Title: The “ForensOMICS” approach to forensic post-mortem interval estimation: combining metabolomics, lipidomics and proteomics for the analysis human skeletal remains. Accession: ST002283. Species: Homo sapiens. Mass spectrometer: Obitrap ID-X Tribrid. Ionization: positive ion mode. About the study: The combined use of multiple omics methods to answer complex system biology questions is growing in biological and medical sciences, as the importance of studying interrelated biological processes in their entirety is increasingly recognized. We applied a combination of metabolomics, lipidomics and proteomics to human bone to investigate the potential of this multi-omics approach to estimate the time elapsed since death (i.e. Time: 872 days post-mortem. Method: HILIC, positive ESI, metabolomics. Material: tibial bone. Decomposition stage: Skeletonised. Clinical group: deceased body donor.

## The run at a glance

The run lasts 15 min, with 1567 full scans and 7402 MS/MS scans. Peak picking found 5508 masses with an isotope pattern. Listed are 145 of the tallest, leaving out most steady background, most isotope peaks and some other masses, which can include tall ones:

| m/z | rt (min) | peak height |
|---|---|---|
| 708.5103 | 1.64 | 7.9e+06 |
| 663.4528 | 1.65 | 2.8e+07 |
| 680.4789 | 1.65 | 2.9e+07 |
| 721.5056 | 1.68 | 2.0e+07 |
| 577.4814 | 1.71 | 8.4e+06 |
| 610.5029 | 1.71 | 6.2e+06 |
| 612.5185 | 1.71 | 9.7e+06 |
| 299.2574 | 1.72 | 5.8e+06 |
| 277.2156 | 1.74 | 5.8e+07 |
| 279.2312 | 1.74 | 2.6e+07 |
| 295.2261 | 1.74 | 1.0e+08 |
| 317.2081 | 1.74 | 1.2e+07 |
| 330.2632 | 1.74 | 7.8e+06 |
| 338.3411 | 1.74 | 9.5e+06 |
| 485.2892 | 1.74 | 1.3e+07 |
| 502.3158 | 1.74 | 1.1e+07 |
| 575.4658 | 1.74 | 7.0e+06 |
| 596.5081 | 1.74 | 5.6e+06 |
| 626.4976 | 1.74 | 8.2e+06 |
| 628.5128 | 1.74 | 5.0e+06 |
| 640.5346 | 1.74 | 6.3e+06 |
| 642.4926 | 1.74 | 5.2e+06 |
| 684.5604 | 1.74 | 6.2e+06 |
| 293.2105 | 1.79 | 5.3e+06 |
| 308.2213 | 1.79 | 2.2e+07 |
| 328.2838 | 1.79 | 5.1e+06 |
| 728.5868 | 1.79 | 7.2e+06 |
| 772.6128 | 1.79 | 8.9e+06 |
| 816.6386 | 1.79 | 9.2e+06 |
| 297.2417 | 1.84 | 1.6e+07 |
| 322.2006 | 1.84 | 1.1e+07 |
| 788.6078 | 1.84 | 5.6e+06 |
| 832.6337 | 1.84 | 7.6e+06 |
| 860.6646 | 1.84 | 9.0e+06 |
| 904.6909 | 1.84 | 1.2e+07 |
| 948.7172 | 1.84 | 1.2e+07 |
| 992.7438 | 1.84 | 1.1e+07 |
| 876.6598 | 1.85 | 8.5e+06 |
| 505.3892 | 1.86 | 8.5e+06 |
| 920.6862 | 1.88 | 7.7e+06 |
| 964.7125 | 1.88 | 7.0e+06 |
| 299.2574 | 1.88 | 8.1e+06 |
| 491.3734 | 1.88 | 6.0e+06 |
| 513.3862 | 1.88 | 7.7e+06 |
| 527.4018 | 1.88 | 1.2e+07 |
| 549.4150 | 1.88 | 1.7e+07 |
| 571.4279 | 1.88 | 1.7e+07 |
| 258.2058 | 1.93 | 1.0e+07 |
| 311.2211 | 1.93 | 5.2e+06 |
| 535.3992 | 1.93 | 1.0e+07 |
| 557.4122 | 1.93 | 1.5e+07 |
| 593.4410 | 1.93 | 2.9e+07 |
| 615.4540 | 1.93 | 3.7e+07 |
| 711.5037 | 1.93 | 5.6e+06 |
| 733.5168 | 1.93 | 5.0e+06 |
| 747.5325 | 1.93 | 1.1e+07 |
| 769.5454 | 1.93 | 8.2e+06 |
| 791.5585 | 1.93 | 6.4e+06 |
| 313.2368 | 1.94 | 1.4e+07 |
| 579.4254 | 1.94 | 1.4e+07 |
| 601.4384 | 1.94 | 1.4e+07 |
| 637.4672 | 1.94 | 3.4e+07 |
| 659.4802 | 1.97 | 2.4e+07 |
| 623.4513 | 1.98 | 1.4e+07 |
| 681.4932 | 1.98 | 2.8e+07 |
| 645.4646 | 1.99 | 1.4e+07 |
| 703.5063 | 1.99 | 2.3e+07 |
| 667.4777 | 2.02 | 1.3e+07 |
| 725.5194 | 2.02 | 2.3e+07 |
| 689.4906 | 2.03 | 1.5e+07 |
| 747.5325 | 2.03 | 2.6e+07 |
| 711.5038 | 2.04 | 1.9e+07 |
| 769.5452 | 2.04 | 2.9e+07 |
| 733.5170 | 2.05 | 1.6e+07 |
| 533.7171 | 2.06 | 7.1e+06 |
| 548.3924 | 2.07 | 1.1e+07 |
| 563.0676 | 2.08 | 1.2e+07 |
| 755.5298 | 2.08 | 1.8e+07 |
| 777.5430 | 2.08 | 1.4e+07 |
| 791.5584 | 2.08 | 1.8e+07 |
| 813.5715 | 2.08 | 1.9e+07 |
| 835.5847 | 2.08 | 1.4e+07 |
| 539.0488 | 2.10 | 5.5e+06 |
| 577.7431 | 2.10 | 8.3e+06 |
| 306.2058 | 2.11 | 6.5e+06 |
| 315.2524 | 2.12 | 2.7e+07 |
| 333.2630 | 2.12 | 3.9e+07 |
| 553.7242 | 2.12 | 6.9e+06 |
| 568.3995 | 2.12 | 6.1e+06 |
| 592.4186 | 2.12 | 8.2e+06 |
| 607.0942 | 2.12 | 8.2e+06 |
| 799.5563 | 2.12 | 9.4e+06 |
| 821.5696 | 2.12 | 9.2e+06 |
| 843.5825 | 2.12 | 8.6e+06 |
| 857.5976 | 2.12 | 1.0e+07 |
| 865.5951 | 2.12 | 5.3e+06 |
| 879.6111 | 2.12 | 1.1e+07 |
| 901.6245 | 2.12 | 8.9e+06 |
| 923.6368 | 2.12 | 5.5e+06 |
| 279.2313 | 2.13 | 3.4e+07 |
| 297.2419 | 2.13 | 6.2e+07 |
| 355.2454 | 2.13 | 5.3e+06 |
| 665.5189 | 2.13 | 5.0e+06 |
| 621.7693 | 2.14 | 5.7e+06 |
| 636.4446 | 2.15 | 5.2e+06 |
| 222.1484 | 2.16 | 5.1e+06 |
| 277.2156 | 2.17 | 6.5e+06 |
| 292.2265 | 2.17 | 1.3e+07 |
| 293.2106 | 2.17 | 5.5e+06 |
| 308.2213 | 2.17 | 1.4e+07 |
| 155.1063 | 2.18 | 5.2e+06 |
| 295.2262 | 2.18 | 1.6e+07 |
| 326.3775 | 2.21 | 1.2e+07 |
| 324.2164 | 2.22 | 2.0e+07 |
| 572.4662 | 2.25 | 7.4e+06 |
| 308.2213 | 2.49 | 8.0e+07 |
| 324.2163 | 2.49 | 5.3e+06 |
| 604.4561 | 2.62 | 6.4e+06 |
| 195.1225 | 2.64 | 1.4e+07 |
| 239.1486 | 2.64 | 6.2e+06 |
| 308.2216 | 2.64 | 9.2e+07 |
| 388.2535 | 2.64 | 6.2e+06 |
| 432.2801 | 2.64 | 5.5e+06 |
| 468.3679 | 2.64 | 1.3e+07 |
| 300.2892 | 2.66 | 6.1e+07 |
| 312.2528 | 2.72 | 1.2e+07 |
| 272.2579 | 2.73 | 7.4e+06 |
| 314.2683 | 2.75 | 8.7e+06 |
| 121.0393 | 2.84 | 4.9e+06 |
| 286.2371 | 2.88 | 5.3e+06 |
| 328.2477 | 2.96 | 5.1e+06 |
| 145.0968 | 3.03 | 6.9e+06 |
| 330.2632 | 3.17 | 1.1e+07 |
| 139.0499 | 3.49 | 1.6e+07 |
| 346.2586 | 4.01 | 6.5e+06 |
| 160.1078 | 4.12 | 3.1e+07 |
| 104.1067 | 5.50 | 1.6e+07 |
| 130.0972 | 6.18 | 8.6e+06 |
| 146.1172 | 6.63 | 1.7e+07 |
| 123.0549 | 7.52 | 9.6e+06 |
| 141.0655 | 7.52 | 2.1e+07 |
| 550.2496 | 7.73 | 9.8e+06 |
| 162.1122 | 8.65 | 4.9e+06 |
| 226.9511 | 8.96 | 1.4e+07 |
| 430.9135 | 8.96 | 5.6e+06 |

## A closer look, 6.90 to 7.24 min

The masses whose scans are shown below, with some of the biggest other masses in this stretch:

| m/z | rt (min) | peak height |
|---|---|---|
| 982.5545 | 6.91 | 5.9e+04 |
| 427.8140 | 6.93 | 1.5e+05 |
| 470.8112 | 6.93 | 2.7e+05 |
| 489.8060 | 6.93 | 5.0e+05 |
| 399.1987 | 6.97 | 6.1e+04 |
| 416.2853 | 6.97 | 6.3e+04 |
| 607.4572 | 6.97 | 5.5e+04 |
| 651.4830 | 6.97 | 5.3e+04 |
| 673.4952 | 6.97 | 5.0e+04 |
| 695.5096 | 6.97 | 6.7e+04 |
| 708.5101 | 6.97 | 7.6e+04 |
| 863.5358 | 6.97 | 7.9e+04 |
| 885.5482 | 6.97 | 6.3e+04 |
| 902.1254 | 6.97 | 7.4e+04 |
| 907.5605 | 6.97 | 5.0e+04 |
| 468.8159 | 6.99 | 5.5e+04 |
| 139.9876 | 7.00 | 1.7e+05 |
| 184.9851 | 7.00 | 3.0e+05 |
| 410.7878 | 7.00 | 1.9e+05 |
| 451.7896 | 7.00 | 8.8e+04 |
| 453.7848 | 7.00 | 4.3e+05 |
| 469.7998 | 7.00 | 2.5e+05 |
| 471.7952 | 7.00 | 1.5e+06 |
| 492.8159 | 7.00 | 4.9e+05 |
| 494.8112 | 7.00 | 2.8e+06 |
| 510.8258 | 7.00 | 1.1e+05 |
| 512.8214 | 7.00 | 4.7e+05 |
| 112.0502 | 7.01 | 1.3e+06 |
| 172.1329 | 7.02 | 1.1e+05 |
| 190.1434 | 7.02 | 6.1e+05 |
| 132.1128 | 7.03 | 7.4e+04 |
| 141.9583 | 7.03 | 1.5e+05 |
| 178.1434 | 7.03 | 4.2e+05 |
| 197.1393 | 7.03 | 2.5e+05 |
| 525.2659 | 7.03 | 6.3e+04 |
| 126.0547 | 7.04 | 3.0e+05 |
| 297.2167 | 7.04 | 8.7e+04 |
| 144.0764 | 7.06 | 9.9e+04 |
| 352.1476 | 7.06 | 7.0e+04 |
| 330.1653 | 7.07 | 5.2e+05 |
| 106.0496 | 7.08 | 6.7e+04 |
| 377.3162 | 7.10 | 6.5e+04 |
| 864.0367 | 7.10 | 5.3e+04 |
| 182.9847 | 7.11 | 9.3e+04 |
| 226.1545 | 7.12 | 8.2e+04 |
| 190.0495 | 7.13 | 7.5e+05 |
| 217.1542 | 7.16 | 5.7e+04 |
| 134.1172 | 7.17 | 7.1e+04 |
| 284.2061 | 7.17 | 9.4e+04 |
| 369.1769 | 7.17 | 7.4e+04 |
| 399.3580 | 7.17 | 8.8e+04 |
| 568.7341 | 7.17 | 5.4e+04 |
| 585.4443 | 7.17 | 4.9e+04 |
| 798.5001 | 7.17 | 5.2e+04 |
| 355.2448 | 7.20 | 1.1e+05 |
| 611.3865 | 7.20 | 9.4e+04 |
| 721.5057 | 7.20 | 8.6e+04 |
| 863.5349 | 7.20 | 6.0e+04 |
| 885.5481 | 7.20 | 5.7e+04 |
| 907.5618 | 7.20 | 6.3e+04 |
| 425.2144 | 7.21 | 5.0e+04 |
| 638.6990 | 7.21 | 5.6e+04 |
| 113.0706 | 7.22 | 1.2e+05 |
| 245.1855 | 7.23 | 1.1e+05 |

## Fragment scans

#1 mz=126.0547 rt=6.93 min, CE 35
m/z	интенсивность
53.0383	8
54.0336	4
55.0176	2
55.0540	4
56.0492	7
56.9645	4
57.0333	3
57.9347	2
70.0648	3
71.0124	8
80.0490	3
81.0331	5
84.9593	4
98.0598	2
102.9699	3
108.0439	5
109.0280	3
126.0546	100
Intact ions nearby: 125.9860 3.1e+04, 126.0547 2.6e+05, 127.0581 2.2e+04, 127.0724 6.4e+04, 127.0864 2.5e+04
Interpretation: Ion C6H8NO2+, likely [M+H]+ of C6H7NO2; structure open. (p = 0.97).
Ranked candidates for C6H7NO2 [M+H]+: 2-methyl-4H-1,4-oxazepin-5-one, CC1=CNC(=O)C=CO1 (0.06); Cc1occc(=O)c1N (in silico) (0.04); Cc1c(N)occc1=O (in silico) (0.03); none of these (0.87)
Annotated peaks: 53.0383 = C4H5+ loss of C2H3NO2; 54.0336 = C3H4N+ loss of C3H4O2; 55.0176 = C3H3O+ loss of C3H5NO; 55.0540 = C4H7+ loss of C2HNO2; 56.0492 = C3H6N+ loss of C3H2O2; 57.0333 = C3H5O+ loss of C3H3NO; 70.0648 = C4H8N+ loss of C2O2; 71.0124 = C3H3O2+ loss of C3H5N; 80.0490 = C5H6N+ loss of CH2O2; 81.0331 = C5H5O+ loss of CH3NO; 98.0598 = C5H8NO+ loss of CO; 108.0439 = C6H6NO+ loss of H2O; 109.0280 = C6H5O2+ loss of NH3; 126.0546 = precursor

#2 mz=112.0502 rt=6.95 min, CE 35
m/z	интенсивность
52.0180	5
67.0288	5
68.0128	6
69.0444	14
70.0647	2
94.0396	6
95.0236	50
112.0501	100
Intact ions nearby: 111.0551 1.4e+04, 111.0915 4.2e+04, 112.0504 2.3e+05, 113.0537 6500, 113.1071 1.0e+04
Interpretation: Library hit: Cytosine; C4H5N3O; [M+H]+; [nH]1c(N)ccnc1=O.
Annotated peaks: 52.0180 = C3H2N+ loss of CH4N2O; 67.0288 = C3H3N2+ loss of CH3NO; 68.0128 = C3H2NO+ loss of CH4N2; 69.0444 = C3H5N2+ loss of HNCO; 94.0396 = C4H4N3+ loss of H2O; 95.0236 = C4H3N2O+ loss of NH3; 112.0501 = precursor

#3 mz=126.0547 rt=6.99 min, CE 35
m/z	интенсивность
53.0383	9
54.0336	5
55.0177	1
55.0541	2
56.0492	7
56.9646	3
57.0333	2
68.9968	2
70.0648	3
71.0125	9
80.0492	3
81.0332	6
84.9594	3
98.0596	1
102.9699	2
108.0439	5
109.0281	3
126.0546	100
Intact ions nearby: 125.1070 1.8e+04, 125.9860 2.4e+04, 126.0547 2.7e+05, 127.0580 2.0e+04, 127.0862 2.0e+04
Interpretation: Ion C6H8NO2+, likely [M+H]+ of C6H7NO2; structure open. (p = 0.98).
Ranked candidates for C6H7NO2 [M+H]+: 2-methyl-4H-1,4-oxazepin-5-one, CC1=CNC(=O)C=CO1 (0.06); Cc1occc(=O)c1N (in silico) (0.04); Cc1c(N)occc1=O (in silico) (0.03); none of these (0.87)
Annotated peaks: 53.0383 = C4H5+ loss of C2H3NO2; 54.0336 = C3H4N+ loss of C3H4O2; 55.0177 = C3H3O+ loss of C3H5NO; 55.0541 = C4H7+ loss of C2HNO2; 56.0492 = C3H6N+ loss of C3H2O2; 57.0333 = C3H5O+ loss of C3H3NO; 68.9968 = C3HO2+ loss of C3H7N; 70.0648 = C4H8N+ loss of C2O2; 71.0125 = C3H3O2+ loss of C3H5N; 80.0492 = C5H6N+ loss of CH2O2; 81.0332 = C5H5O+ loss of CH3NO; 98.0596 = C5H8NO+ loss of CO; 108.0439 = C6H6NO+ loss of H2O; 109.0281 = C6H5O2+ loss of NH3; 126.0546 = precursor

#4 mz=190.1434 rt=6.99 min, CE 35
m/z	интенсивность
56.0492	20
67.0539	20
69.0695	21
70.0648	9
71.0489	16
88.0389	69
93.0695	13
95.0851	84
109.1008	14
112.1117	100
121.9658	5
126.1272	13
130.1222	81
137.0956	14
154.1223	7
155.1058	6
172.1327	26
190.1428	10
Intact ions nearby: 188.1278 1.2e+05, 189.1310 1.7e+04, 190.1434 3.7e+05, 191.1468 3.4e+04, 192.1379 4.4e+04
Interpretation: Composition C9H20NO3+; not identified further. (p = 1.00).
Annotated peaks: 56.0492 = C3H6N+ loss of C6H14O3; 67.0539 = C5H7+; 69.0695 = C5H9+ loss of C4H11NO3; 70.0648 = C4H8N+ loss of C5H12O3; 71.0489 = C4H7O+ loss of C5H13NO2; 88.0389 = C3H6NO2+ loss of C6H14O; 93.0695 = C7H9+; 95.0851 = C7H11+; 109.1008 = C8H13+; 112.1117 = C7H14N+ loss of C2H6O3; 126.1272 = C8H16N+ loss of CH2O2 + H2O; 130.1222 = C7H16NO+ loss of C2H4O2; 137.0956 = C9H13O+ loss of 2 H2O + NH3; 154.1223 = C9H16NO+ loss of 2 H2O; 155.1058 = C9H15O2+ loss of H2O + NH3; 172.1327 = C9H18NO2+ loss of H2O; 190.1428 = precursor

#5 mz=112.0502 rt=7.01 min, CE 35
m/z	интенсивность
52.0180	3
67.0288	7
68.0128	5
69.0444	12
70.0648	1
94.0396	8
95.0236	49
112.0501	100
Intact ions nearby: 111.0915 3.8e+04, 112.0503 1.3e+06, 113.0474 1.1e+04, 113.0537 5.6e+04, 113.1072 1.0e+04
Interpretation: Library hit: Cytosine; C4H5N3O; [M+H]+; Nc1ccnc(=O)[nH]1.
Annotated peaks: 52.0180 = C3H2N+ loss of CH4N2O; 67.0288 = C3H3N2+ loss of CH3NO; 68.0128 = C3H2NO+ loss of CH4N2; 69.0444 = C3H5N2+ loss of HNCO; 94.0396 = C4H4N3+ loss of H2O; 95.0236 = C4H3N2O+ loss of NH3; 112.0501 = precursor

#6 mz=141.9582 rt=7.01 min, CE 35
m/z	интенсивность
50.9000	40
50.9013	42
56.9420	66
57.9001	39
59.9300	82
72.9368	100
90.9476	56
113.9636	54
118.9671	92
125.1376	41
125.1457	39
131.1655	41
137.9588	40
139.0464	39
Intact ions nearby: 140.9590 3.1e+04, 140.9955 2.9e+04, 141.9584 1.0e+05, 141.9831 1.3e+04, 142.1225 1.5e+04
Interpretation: Likely inorganic or metal-containing ion. (p = 0.65)

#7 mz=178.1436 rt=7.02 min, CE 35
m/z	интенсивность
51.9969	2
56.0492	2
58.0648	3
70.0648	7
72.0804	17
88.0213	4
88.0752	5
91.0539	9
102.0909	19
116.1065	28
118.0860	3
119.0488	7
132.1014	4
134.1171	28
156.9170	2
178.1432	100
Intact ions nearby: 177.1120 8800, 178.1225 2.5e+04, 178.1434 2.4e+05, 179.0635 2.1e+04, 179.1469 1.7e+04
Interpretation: Composition C8H20NO3+; not identified further. (p = 1.00). Class: Organonitrogen compounds.
Annotated peaks: 56.0492 = C3H6N+; 58.0648 = C3H8N+ loss of C5H12O3; 70.0648 = C4H8N+; 72.0804 = C4H10N+ loss of C4H10O3; 88.0752 = C4H10NO+ loss of C4H10O2; 91.0539 = C7H7+; 102.0909 = C5H12NO+ loss of C3H8O2; 116.1065 = C6H14NO+ loss of C2H6O2; 118.0860 = C5H12NO2+ loss of C3H8O; 132.1014 = C6H14NO2+ loss of C2H6O; 134.1171 = C6H16NO2+ loss of C2H4O; 178.1432 = precursor

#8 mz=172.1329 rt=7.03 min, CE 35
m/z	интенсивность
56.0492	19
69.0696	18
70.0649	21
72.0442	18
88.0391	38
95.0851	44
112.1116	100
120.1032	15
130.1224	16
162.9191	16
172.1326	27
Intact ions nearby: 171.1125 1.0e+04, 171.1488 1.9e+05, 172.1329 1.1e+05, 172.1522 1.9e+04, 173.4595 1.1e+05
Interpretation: Elutes with scan 4, whose fragments include this mass, so it may be a piece formed before the scan. Going by this scan only: Composition C9H18NO2+; not identified further. (p = 1.00).
Annotated peaks: 56.0492 = C3H6N+ loss of C6H12O2; 69.0696 = C5H9+ loss of C4H9NO2; 70.0649 = C4H8N+ loss of C5H10O2; 72.0442 = C3H6NO+ loss of C6H12O; 88.0391 = C3H6NO2+ loss of C6H12; 95.0851 = C7H11+ loss of C2H7NO2; 112.1116 = C7H14N+ loss of C2H4O2; 130.1224 = C7H16NO+ loss of C2H2O; 172.1326 = precursor

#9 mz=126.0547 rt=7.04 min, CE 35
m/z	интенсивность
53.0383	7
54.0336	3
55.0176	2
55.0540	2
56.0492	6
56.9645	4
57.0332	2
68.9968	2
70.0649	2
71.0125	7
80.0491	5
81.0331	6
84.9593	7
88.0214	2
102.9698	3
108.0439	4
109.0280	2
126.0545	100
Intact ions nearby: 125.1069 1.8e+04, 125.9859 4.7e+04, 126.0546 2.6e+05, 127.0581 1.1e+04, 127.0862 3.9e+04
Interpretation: Ion C6H8NO2+, likely [M+H]+ of C6H7NO2; structure open. (p = 0.79).
Ranked candidates for C6H7NO2 [M+H]+: 7-methyl-4H-1,4-oxazepin-5-one, CC1=CC(=O)NC=CO1 (0.09); 2-methyl-4H-1,4-oxazepin-5-one, CC1=CNC(=O)C=CO1 (0.06); Cc1occc(=O)c1N (in silico) (0.04); 2-methyl-1,4-oxazepin-6-ol, CC1=CN=CC(O)=CO1 (0.03); Cc1c(N)occc1=O (in silico) (0.03); none of these (0.75)
Annotated peaks: 53.0383 = C4H5+ loss of C2H3NO2; 54.0336 = C3H4N+ loss of C3H4O2; 55.0176 = C3H3O+ loss of C3H5NO; 55.0540 = C4H7+ loss of C2HNO2; 56.0492 = C3H6N+ loss of C3H2O2; 57.0332 = C3H5O+ loss of C3H3NO; 68.9968 = C3HO2+ loss of C3H7N; 70.0649 = C4H8N+ loss of C2O2; 71.0125 = C3H3O2+ loss of C3H5N; 80.0491 = C5H6N+ loss of CH2O2; 81.0331 = C5H5O+ loss of CH3NO; 108.0439 = C6H6NO+ loss of H2O; 109.0280 = C6H5O2+ loss of NH3; 126.0545 = precursor

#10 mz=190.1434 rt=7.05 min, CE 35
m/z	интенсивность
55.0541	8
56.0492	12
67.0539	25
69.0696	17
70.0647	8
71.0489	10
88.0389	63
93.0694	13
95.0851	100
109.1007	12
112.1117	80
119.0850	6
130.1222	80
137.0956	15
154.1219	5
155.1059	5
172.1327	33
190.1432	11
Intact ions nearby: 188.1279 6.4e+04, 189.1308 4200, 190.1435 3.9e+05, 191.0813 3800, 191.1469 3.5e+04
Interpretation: Composition C9H20NO3+; not identified further. (p = 1.00).
Annotated peaks: 55.0541 = C4H7+ loss of C5H13NO3; 56.0492 = C3H6N+ loss of C6H14O3; 67.0539 = C5H7+; 69.0696 = C5H9+ loss of C4H11NO3; 70.0647 = C4H8N+ loss of C5H12O3; 71.0489 = C4H7O+ loss of C5H13NO2; 88.0389 = C3H6NO2+ loss of C6H14O; 93.0694 = C7H9+; 95.0851 = C7H11+; 109.1007 = C8H13+; 112.1117 = C7H14N+ loss of C2H6O3; 119.0850 = C9H11+; 130.1222 = C7H16NO+ loss of C2H4O2; 137.0956 = C9H13O+ loss of 2 H2O + NH3; 154.1219 = C9H16NO+ loss of 2 H2O; 155.1059 = C9H15O2+ loss of H2O + NH3; 172.1327 = C9H18NO2+ loss of H2O; 190.1432 = precursor

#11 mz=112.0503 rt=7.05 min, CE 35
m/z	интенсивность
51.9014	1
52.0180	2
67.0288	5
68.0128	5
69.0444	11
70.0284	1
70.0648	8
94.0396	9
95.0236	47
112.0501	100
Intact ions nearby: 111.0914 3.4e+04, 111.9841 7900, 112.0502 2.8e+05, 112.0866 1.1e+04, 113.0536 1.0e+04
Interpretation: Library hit: Cytosine; C4H5N3O; [M+H]+; Nc1ccnc(=O)[nH]1.
Annotated peaks: 67.0288 = C3H3N2+ loss of CH3NO; 68.0128 = C3H2NO+ loss of CH4N2; 69.0444 = C3H5N2+ loss of HNCO; 94.0396 = C4H4N3+ loss of H2O; 95.0236 = C4H3N2O+ loss of NH3; 112.0501 = precursor

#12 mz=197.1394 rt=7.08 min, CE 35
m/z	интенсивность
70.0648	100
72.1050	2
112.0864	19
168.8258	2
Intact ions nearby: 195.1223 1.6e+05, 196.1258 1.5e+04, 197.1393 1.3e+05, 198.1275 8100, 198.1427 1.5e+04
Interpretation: Tentative composition C9H17N4O+. (p = 0.84).
Annotated peaks: 70.0648 = C4H8N+ loss of C5H9N3O; 112.0864 = C5H10N3+ loss of C4H7NO

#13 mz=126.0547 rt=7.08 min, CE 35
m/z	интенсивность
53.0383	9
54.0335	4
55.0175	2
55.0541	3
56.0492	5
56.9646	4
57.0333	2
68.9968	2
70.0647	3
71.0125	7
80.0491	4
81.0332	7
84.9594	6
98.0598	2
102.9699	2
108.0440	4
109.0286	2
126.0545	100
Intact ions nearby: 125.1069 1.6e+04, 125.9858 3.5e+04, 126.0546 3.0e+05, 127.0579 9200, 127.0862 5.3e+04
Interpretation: Ion C6H8NO2+, likely [M+H]+ of C6H7NO2; structure open. (p = 0.79).
Ranked candidates for C6H7NO2 [M+H]+: 7-methyl-4H-1,4-oxazepin-5-one, CC1=CC(=O)NC=CO1 (0.09); 2-methyl-4H-1,4-oxazepin-5-one, CC1=CNC(=O)C=CO1 (0.06); Cc1occc(=O)c1N (in silico) (0.04); 2-methyl-1,4-oxazepin-6-ol, CC1=CN=CC(O)=CO1 (0.03); Cc1c(N)occc1=O (in silico) (0.03); none of these (0.75)
Annotated peaks: 53.0383 = C4H5+ loss of C2H3NO2; 54.0335 = C3H4N+ loss of C3H4O2; 55.0175 = C3H3O+ loss of C3H5NO; 55.0541 = C4H7+ loss of C2HNO2; 56.0492 = C3H6N+ loss of C3H2O2; 57.0333 = C3H5O+ loss of C3H3NO; 68.9968 = C3HO2+ loss of C3H7N; 70.0647 = C4H8N+ loss of C2O2; 71.0125 = C3H3O2+ loss of C3H5N; 80.0491 = C5H6N+ loss of CH2O2; 81.0332 = C5H5O+ loss of CH3NO; 98.0598 = C5H8NO+ loss of CO; 108.0440 = C6H6NO+ loss of H2O; 109.0286 = C6H5O2+ loss of NH3; 126.0545 = precursor

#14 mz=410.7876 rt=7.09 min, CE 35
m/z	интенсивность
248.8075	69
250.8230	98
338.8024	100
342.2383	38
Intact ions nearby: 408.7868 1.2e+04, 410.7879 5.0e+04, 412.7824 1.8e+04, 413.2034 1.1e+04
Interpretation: Likely inorganic or metal-containing ion. (p = 0.65)

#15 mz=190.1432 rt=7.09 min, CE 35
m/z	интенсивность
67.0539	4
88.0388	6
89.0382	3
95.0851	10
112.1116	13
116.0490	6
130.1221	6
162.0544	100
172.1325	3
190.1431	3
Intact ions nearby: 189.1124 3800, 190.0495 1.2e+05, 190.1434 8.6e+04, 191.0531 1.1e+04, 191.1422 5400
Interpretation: Ion C9H20NO3+, likely [M+H]+ of C9H19NO3; structure open. Much of the strong signal is not assigned to this ion. The spectrum may be mixed.

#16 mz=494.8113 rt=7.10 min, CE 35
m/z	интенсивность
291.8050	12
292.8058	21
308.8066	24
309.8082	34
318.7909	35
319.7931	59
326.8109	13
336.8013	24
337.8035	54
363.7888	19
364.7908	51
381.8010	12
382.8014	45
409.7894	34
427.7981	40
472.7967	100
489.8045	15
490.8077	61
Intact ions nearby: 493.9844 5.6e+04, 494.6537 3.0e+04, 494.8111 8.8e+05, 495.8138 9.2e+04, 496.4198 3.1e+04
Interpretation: Likely inorganic or metal-containing ion. (p = 0.80)

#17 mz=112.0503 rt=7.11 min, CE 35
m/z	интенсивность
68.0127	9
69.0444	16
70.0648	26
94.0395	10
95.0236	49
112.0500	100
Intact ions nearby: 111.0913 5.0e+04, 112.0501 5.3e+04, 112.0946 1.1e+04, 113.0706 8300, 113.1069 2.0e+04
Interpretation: Level 2: Cytosine | C4H5N3O | [M+H]+ | Nc1ccnc(=O)[nH]1.
Annotated peaks: 68.0127 = C3H2NO+ loss of CH4N2; 69.0444 = C3H5N2+ loss of HNCO; 94.0395 = C4H4N3+ loss of H2O; 95.0236 = C4H3N2O+ loss of NH3; 112.0500 = precursor

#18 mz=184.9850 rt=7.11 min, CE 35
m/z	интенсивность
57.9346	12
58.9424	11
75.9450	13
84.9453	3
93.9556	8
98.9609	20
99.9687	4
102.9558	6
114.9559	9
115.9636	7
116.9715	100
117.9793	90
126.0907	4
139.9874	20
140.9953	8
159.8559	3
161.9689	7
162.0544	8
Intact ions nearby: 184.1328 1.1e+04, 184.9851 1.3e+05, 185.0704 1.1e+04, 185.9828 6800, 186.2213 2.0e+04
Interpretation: Likely inorganic or metal-containing ion. (p = 0.80)

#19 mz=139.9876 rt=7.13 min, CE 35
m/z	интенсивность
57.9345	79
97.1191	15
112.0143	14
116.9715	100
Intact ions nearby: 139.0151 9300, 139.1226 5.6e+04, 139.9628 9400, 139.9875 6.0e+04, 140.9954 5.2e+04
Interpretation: Likely inorganic or metal-containing ion. (p = 0.65)

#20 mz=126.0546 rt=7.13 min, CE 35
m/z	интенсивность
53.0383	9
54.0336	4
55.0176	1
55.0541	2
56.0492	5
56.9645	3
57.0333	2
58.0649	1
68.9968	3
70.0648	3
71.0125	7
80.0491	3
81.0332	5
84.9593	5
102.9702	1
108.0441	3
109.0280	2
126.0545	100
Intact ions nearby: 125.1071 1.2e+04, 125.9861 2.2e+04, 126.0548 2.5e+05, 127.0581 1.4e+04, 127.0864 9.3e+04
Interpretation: Ion C6H8NO2+, likely [M+H]+ of C6H7NO2; structure open. (p = 0.79).
Ranked candidates for C6H7NO2 [M+H]+: 7-methyl-4H-1,4-oxazepin-5-one, CC1=CC(=O)NC=CO1 (0.09); 2-methyl-4H-1,4-oxazepin-5-one, CC1=CNC(=O)C=CO1 (0.06); Cc1occc(=O)c1N (in silico) (0.04); 2-methyl-1,4-oxazepin-6-ol, CC1=CN=CC(O)=CO1 (0.03); Cc1c(N)occc1=O (in silico) (0.03); none of these (0.75)
Annotated peaks: 53.0383 = C4H5+ loss of C2H3NO2; 54.0336 = C3H4N+ loss of C3H4O2; 55.0176 = C3H3O+ loss of C3H5NO; 55.0541 = C4H7+ loss of C2HNO2; 56.0492 = C3H6N+ loss of C3H2O2; 57.0333 = C3H5O+ loss of C3H3NO; 68.9968 = C3HO2+ loss of C3H7N; 70.0648 = C4H8N+ loss of C2O2; 71.0125 = C3H3O2+ loss of C3H5N; 80.0491 = C5H6N+ loss of CH2O2; 81.0332 = C5H5O+ loss of CH3NO; 108.0441 = C6H6NO+ loss of H2O; 109.0280 = C6H5O2+ loss of NH3; 126.0545 = precursor

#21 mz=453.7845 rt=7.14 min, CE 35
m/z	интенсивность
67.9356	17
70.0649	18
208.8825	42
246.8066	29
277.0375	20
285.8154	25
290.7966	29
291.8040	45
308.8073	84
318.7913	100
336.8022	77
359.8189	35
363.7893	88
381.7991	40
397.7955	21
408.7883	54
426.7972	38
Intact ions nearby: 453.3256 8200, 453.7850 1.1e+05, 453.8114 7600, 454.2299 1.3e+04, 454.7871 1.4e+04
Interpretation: Likely inorganic or metal-containing ion. (p = 0.80)

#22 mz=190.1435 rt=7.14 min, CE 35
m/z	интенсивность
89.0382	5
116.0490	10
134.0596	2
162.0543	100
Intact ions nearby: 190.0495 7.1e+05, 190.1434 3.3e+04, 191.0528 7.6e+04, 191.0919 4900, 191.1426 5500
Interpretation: Composition C9H20NO3+; not identified further. This scan alone may not settle the call. Much of the strong signal is not assigned to this ion. The spectrum may be mixed.

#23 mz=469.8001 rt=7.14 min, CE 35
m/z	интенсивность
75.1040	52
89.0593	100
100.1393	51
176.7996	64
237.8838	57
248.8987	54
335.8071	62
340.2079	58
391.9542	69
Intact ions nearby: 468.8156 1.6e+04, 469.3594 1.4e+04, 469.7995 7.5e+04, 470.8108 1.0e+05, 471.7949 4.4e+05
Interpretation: Likely inorganic or metal-containing ion. This scan alone may not settle the call. (p = 0.78)

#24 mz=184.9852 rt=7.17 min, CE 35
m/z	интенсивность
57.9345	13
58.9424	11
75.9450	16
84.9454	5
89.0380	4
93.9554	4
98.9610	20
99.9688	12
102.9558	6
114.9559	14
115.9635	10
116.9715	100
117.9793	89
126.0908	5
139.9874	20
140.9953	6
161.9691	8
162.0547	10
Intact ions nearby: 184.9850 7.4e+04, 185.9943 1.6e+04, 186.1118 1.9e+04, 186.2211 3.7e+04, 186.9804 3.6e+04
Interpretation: Likely inorganic or metal-containing ion. (p = 0.80)

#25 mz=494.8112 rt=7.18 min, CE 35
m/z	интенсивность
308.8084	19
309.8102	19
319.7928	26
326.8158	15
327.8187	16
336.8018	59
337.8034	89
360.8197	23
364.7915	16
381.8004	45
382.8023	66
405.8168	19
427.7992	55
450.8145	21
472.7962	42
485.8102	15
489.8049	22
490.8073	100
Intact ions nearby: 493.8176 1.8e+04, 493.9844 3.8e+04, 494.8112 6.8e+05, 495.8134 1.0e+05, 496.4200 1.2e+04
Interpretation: Likely inorganic or metal-containing ion. (p = 0.80)

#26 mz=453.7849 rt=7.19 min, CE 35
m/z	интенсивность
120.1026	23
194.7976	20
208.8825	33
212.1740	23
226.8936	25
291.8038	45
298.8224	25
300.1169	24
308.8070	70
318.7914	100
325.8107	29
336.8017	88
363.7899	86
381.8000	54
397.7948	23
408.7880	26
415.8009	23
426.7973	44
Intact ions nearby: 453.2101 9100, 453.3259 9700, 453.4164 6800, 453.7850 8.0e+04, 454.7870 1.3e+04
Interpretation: Likely inorganic or metal-containing ion. (p = 0.80)

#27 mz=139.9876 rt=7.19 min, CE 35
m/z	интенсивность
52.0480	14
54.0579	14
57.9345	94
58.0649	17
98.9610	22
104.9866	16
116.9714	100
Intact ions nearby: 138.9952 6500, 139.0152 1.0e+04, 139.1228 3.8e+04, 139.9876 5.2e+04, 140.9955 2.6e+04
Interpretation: Likely inorganic or metal-containing ion. (p = 0.80)

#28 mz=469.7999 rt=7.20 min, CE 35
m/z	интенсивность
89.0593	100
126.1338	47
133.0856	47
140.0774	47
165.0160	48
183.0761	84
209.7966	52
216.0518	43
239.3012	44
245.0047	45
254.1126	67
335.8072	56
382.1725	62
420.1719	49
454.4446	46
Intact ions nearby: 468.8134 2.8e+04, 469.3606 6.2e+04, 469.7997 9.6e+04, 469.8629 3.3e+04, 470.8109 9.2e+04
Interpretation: Likely inorganic or metal-containing ion. This scan alone may not settle the call. (p = 0.78) The spectrum may be mixed.

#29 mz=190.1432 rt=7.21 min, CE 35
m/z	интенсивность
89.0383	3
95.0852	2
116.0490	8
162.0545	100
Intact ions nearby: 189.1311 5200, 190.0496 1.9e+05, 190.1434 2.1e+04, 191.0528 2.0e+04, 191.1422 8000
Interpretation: Composition C9H20NO3+; not identified further. This scan alone may not settle the call. Much of the strong signal is not assigned to this ion. The spectrum may be mixed.

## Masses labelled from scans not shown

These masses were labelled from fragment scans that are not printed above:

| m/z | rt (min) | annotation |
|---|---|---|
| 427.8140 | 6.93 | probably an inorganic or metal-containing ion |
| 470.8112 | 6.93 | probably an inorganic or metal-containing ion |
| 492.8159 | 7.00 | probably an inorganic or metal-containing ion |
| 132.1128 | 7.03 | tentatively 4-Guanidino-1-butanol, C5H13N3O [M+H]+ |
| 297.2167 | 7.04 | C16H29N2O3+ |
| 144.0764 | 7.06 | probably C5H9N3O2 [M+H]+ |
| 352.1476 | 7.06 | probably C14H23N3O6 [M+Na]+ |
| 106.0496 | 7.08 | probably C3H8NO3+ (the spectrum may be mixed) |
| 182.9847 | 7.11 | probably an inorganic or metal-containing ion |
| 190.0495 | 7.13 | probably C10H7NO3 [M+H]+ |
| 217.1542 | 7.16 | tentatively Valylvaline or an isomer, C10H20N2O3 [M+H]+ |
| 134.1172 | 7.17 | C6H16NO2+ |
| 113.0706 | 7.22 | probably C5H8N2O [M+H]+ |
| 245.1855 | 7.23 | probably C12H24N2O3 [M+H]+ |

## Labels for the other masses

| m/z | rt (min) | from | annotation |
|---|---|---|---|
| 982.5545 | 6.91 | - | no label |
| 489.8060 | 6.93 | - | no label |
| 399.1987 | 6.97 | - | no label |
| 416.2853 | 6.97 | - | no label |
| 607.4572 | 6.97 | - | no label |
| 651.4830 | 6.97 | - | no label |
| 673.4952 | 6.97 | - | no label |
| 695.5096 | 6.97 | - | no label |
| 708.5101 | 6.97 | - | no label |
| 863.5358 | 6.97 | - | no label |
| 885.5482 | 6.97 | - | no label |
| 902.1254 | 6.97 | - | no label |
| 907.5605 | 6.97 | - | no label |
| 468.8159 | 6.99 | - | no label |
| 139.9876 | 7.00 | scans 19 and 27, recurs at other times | probably an inorganic or metal-containing ion (perhaps background, or a peak's tail) |
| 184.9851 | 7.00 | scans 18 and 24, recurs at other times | probably an inorganic or metal-containing ion (perhaps background, or a peak's tail) |
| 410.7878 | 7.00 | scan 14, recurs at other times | probably an inorganic or metal-containing ion (perhaps background, or a peak's tail) |
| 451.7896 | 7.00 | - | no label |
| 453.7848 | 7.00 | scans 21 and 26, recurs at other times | probably an inorganic or metal-containing ion (perhaps background, or a peak's tail) |
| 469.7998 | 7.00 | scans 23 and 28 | probably an inorganic or metal-containing ion |
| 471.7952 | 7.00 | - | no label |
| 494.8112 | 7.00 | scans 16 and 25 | probably an inorganic or metal-containing ion |
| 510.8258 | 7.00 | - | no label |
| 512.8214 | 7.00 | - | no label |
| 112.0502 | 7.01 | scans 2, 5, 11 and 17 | putatively Cytosine, C4H5N3O [M+H]+ |
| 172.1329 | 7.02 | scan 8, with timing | probably [M+H-H2O]+ of the molecule that gives 190.1434 (C9H19NO3) |
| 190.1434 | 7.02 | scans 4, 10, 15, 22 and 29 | probably C9H19NO3 [M+H]+ (the spectrum may be mixed) |
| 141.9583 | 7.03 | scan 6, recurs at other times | probably an inorganic or metal-containing ion (perhaps background, or a peak's tail) |
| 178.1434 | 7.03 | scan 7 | C8H20NO3+ |
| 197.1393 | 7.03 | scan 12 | tentatively C9H17N4O+ |
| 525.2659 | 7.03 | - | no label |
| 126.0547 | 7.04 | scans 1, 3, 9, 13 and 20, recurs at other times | probably C6H7NO2 [M+H]+ (perhaps background, or a peak's tail) |
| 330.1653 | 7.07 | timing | probably [M+H]+ of the molecule that gives 352.1476 (C14H23N3O6) |
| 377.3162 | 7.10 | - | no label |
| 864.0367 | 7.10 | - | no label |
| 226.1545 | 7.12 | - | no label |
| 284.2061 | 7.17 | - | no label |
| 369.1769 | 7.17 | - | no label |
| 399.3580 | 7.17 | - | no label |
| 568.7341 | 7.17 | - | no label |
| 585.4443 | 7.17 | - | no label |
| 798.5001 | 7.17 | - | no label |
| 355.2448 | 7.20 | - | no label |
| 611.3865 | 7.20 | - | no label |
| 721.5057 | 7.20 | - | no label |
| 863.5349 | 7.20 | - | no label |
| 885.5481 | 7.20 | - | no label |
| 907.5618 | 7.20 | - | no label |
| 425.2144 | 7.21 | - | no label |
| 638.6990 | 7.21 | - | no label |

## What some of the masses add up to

- At 7.02 min, 2 masses probably come from one molecule, C9H19NO3: 190.1434 [M+H]+ and 172.1329 [M+H-H2O]+.
- At 7.06 min, 2 masses probably come from one molecule, C14H23N3O6: 352.1476 [M+Na]+ and 330.1653 [M+H]+.